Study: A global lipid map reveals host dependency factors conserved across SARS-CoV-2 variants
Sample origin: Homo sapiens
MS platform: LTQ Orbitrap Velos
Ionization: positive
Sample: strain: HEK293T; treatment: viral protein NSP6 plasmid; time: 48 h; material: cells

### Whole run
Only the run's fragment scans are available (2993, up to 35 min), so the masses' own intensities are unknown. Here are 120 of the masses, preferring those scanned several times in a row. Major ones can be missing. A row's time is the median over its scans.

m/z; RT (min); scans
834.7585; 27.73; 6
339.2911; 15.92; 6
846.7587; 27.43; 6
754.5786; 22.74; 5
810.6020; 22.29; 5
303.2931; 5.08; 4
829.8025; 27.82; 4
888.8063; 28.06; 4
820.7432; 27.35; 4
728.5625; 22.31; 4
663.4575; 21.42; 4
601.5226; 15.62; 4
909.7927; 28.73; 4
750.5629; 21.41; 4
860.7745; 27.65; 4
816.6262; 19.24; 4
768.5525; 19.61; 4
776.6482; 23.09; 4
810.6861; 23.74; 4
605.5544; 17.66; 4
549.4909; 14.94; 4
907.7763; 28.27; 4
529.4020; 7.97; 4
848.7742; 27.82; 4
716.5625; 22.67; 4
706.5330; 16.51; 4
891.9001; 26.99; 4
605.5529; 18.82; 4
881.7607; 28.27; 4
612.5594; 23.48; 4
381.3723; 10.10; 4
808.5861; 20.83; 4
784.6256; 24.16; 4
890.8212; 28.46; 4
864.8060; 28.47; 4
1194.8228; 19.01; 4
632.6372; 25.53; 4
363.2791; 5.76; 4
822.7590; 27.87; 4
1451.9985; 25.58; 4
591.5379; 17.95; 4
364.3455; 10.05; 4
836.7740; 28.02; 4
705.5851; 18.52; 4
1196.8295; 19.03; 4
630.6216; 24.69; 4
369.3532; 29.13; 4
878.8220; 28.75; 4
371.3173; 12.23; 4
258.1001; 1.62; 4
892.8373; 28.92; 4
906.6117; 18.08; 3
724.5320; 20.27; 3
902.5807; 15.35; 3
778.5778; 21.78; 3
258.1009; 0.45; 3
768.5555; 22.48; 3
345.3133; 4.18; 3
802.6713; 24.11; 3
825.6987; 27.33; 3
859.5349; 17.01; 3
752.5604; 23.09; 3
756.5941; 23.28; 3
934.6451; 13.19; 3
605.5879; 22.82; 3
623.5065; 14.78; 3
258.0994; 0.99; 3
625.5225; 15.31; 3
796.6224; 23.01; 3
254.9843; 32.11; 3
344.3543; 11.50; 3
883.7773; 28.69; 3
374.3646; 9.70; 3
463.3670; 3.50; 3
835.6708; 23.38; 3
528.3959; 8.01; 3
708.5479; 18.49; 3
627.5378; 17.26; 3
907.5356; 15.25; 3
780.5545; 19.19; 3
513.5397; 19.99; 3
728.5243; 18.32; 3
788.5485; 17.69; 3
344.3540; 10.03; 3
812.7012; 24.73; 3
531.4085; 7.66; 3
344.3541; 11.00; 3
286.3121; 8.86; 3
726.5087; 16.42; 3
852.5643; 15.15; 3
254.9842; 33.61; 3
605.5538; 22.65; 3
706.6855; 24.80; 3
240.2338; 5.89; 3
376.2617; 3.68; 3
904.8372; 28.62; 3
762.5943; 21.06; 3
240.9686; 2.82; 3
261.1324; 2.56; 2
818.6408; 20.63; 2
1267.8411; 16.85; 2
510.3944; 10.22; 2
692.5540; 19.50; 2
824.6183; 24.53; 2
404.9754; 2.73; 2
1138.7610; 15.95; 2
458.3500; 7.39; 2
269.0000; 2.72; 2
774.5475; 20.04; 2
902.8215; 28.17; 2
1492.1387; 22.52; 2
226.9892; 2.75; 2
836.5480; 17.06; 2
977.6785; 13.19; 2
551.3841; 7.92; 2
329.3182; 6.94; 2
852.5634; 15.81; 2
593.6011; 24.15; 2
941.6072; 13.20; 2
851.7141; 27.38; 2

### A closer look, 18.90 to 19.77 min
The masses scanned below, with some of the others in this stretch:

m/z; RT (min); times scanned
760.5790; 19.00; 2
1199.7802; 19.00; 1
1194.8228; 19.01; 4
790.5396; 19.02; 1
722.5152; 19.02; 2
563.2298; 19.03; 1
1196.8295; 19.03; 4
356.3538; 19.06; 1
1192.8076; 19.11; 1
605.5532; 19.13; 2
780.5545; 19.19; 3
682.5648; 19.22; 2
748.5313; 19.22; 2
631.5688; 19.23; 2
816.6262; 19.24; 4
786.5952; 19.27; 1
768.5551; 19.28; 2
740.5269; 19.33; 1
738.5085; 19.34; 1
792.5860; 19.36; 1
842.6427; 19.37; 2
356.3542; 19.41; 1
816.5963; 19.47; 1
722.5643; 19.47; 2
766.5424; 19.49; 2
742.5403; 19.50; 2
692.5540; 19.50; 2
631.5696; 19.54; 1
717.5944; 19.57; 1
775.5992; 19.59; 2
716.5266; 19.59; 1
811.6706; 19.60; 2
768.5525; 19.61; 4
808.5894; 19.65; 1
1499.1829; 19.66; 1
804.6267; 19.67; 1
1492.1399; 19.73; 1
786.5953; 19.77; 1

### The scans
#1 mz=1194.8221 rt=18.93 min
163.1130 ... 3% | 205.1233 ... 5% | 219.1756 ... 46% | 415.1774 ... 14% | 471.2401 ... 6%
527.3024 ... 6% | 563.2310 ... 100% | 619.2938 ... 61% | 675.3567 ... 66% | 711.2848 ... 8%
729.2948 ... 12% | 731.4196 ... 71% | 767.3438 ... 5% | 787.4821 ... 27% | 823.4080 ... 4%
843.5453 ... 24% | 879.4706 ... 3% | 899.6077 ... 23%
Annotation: Tentative composition C73H112NO12+.
Annotated peaks:
  205.1233: C13H17O2+
  219.1756: C15H23O+
  415.1774: C23H27O7+
  471.2401: C27H35O7+
  675.3567: C40H51O9+
  729.2948: C41H45O12+
  731.4196: C44H59O9+
  787.4821: C48H67O9+
  843.5453: C52H75O9+
  899.6077: C56H83O9+

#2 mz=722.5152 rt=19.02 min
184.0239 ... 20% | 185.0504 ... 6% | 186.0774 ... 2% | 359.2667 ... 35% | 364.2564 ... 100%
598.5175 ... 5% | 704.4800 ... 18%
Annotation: Tentative composition C41H73NO7P+. A better scan would help confirm this. Much of the strong signal is not assigned to this ion.

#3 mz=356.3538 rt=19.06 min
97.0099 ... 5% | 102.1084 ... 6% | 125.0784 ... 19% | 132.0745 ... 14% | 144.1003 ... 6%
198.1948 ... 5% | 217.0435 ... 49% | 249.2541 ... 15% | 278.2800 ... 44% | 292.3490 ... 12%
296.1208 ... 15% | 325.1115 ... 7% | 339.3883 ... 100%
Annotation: Tentative composition C22H46NO2+.

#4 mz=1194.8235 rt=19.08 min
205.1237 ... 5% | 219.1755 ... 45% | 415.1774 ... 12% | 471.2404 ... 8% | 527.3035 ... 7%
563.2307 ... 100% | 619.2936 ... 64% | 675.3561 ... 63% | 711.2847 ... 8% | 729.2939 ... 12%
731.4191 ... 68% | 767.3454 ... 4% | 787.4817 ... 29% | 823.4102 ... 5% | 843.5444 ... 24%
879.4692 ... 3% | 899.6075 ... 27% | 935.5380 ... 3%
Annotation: Tentative composition C73H112NO12+.
Annotated peaks:
  205.1237: C13H17O2+
  219.1755: C15H23O+
  415.1774: C23H27O7+
  471.2404: C27H35O7+
  675.3561: C40H51O9+
  729.2939: C41H45O12+
  731.4191: C44H59O9+
  787.4817: C48H67O9+
  843.5444: C52H75O9+
  899.6075: C56H83O9+

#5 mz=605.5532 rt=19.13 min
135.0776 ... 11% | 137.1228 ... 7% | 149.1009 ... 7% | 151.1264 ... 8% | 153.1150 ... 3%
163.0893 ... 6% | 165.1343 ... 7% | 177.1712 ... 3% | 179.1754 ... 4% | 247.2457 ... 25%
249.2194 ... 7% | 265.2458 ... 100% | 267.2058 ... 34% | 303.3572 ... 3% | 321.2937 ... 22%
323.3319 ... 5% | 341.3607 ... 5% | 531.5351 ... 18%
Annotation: Tentative composition C39H73O4+. Much of the strong signal is not assigned to this ion.

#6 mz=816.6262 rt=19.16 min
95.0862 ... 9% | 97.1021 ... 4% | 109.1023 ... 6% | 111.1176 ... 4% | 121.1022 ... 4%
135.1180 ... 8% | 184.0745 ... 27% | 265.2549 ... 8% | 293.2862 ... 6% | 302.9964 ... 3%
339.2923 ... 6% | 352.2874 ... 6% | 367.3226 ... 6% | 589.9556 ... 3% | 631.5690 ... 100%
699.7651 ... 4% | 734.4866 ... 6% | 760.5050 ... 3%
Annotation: Small ions: 135.1180 C10H15+, 109.1023 C8H13+, 95.0862 C7H11+.

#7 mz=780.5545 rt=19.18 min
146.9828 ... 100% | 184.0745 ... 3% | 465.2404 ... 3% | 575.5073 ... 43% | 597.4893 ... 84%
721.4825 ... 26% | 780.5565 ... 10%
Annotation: Likely formula C42H80NO8P ([M+Na]+, ion C42H80NNaO8P+). Class: Glycerophospholipids.
Annotated peaks:
  146.9828: C2H5NaO4P+
  575.5073: C37H67O4+
  721.4825: C39H71NaO8P+
  780.5565: C42H80NNaO8P+ (precursor)

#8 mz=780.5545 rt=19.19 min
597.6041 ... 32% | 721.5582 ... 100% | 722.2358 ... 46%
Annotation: The ion is C42H80NNaO8P+. A better scan would help confirm this.

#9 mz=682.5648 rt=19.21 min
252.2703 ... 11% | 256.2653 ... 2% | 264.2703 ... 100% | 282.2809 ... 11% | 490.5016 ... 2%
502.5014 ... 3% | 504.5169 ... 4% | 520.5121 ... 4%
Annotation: Probably HexCer 34:1;O2, C40H77NO8, as [M+H-H2O]+.
Annotated peaks:
  252.2703: C17H34N+
  264.2703: C18H34N+
  282.2809: C18H36NO+
  504.5169: C34H66NO+

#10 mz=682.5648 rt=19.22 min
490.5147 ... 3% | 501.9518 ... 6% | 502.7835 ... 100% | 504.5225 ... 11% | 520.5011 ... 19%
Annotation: Likely inorganic or metal-containing ion.

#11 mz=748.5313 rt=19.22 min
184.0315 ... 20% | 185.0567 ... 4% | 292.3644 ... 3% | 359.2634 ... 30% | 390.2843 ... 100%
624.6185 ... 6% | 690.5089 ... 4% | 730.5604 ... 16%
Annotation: Tentative composition C43H75NO7P+. A better scan would help confirm this.

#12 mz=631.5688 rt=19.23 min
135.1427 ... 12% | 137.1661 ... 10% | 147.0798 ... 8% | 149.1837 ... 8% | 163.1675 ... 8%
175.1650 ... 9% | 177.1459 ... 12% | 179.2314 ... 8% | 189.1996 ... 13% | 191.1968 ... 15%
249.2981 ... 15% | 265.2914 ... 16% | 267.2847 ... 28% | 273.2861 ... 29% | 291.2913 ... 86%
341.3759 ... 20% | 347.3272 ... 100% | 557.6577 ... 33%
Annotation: Tentative composition C41H75O4+. A better scan would help confirm this. Much of the strong signal is not assigned to this ion.

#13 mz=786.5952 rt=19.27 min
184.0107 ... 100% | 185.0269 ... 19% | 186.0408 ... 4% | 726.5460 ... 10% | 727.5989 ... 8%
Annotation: Tentative composition C44H83NO8P+. What was isolated is the M+2 isotope of that ion.

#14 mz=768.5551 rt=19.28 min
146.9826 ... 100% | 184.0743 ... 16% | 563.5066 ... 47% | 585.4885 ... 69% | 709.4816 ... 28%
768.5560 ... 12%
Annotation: Likely formula C41H80NO8P ([M+Na]+, ion C41H80NNaO8P+). Class: Glycerophospholipids.
Annotated peaks:
  146.9826: C2H5NaO4P+
  563.5066: C36H67O4+
  585.4885: C36H66NaO4+
  709.4816: C38H71NaO8P+
  768.5560: C41H80NNaO8P+ (precursor)

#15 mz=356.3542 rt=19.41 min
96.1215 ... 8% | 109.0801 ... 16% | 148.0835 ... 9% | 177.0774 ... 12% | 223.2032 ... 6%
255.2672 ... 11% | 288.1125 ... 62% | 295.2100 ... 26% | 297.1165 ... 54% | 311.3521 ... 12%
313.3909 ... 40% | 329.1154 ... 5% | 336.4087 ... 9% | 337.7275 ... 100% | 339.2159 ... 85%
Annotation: The ion is C22H46NO2+. Much of the strong signal is not assigned to this ion.

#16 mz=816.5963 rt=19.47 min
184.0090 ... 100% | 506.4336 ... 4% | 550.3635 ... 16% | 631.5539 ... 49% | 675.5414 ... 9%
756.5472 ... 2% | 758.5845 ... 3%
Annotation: Tentative composition C48H83NO7P+. A better scan would help confirm this.

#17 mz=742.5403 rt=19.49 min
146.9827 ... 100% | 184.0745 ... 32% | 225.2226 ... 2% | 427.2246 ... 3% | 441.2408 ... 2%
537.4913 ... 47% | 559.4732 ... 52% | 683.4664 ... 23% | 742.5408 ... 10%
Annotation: Probably PC 31:0, C39H78NO8P, as [M+Na]+.
Annotated peaks:
  146.9827: C2H5NaO4P+
  537.4913: C34H65O4+
  683.4664: C36H69NaO8P+
  742.5408: C39H78NNaO8P+ (precursor)

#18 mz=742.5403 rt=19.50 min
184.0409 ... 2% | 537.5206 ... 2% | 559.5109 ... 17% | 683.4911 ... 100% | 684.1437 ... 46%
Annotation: Probably PC 31:0, C39H78NO8P, as [M+Na]+. A better scan would help confirm this.

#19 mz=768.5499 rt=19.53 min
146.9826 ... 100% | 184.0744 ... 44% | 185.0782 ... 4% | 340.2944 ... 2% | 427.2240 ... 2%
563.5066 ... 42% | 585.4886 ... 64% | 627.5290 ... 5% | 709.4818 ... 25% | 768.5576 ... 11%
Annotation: Tentative composition C43H77NO8P+. What was isolated is the M+2 isotope of that ion.

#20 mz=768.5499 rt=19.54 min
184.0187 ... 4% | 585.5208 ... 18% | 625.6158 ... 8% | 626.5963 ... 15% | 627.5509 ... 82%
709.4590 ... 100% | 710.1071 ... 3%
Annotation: Tentative composition C43H77NO8P+. What was isolated is the M+2 isotope of that ion.

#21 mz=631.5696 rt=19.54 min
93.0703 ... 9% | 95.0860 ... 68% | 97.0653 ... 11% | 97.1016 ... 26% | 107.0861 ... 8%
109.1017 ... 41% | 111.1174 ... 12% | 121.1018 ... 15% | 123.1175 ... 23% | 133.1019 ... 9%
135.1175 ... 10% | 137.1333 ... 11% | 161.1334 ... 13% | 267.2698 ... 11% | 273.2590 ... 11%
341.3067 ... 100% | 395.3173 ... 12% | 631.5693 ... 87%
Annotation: Likely formula C41H76O5 ([M+H-H2O]+, ion C41H75O4+). Class: Glycerolipids.
Annotated peaks:
  93.0703: C7H9+
  95.0860: C7H11+
  97.0653: C6H9O+
  97.1016: C7H13+
  107.0861: C8H11+
  109.1017: C8H13+
  111.1174: C8H15+
  121.1018: C9H13+
  123.1175: C9H15+
  133.1019: C10H13+
  135.1175: C10H15+
  137.1333: C10H17+
  161.1334: C12H17+
  267.2698: C18H35O+
  273.2590: C20H33+
  341.3067: C21H41O3+
  395.3173: C24H43O4+
  631.5693: C41H75O4+ (precursor)

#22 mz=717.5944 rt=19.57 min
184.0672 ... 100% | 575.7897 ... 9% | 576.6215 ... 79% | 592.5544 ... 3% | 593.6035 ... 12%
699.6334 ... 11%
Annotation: Tentative composition C40H82N2O6P+. A better scan would help confirm this.

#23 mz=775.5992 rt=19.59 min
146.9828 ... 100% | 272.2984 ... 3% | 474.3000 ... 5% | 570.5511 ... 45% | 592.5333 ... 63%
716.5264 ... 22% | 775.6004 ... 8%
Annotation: The ion is C42H84N2O8P+. Class: Glycerophospholipids. A better scan would help confirm this.
Annotated peaks:
  474.3000: C24H45NO6P+
  592.5333: C37H70NO4+
  716.5264: C39H75NO8P+
  775.6004: C42H84N2O8P+ (precursor)

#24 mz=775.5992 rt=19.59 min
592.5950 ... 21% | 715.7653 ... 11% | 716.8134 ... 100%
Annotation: The ion is C42H84N2O8P+. Much of the strong signal is not assigned to this ion.

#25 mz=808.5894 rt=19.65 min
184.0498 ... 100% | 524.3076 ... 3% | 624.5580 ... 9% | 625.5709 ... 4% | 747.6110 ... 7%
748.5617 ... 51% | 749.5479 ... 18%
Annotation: Tentative composition C46H83NO8P+. A better scan would help confirm this.
Annotated peaks:
  624.5580: C38H74NO5+

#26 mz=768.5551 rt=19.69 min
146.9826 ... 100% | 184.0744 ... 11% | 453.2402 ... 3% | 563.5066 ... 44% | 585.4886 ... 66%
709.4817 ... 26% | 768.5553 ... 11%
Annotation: Likely formula C41H80NO8P ([M+Na]+, ion C41H80NNaO8P+). Class: Glycerophospholipids.
Annotated peaks:
  146.9826: C2H5NaO4P+
  563.5066: C36H67O4+
  585.4886: C36H66NaO4+
  709.4817: C38H71NaO8P+
  768.5553: C41H80NNaO8P+ (precursor)

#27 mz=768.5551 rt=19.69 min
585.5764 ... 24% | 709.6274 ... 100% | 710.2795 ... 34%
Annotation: Tentative composition C41H80NNaO8P+. A better scan would help confirm this. Much of the strong signal is not assigned to this ion.

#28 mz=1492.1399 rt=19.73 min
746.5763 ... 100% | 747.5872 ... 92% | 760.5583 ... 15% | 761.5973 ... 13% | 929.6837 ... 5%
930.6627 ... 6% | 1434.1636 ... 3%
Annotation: Tentative composition C82H161N2O16P2+. Another ion of the same compound would help confirm this. Much of the strong signal is not assigned to this ion.

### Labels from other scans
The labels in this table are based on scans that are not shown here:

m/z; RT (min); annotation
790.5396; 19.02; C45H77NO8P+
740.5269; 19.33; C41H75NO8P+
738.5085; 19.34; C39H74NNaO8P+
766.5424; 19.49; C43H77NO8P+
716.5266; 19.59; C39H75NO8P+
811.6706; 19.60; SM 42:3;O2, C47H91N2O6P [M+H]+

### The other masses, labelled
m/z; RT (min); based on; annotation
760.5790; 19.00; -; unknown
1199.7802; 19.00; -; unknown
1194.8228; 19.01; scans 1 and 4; tentatively C73H112NO12+
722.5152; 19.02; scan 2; tentatively C41H73NO7P+ (the spectrum may be mixed)
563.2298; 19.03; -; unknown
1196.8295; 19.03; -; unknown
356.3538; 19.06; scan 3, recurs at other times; tentatively C22H46NO2+ (perhaps background, or a peak's tail)
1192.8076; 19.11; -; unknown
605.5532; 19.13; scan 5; tentatively C39H73O4+ (the spectrum may be mixed)
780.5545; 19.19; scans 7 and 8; probably C42H80NO8P [M+Na]+
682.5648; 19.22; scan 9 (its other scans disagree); likely HexCer 34:1;O2, C40H77NO8 [M+H-H2O]+
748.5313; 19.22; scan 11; tentatively C43H75NO7P+
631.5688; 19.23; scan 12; tentatively C41H75O4+ (the spectrum may be mixed)
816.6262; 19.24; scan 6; unknown
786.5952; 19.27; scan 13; perhaps an isotope peak of C44H83NO8P+
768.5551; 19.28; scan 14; probably C41H80NO8P [M+Na]+
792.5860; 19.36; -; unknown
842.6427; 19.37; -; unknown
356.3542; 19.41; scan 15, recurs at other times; probably C22H46NO2+ (the spectrum may be mixed) (perhaps background, or a peak's tail)
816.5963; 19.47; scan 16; tentatively C48H83NO7P+
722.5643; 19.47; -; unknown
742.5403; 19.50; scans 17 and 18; likely PC 31:0, C39H78NO8P [M+Na]+
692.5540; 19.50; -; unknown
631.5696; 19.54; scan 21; probably C41H76O5 [M+H-H2O]+
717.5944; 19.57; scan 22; tentatively C40H82N2O6P+
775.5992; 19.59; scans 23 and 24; probably C42H84N2O8P+
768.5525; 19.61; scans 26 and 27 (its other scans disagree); probably C41H80NO8P [M+Na]+
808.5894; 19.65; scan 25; tentatively C46H83NO8P+
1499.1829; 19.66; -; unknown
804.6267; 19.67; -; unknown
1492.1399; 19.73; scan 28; tentatively C82H161N2O16P2+ (the spectrum may be mixed)
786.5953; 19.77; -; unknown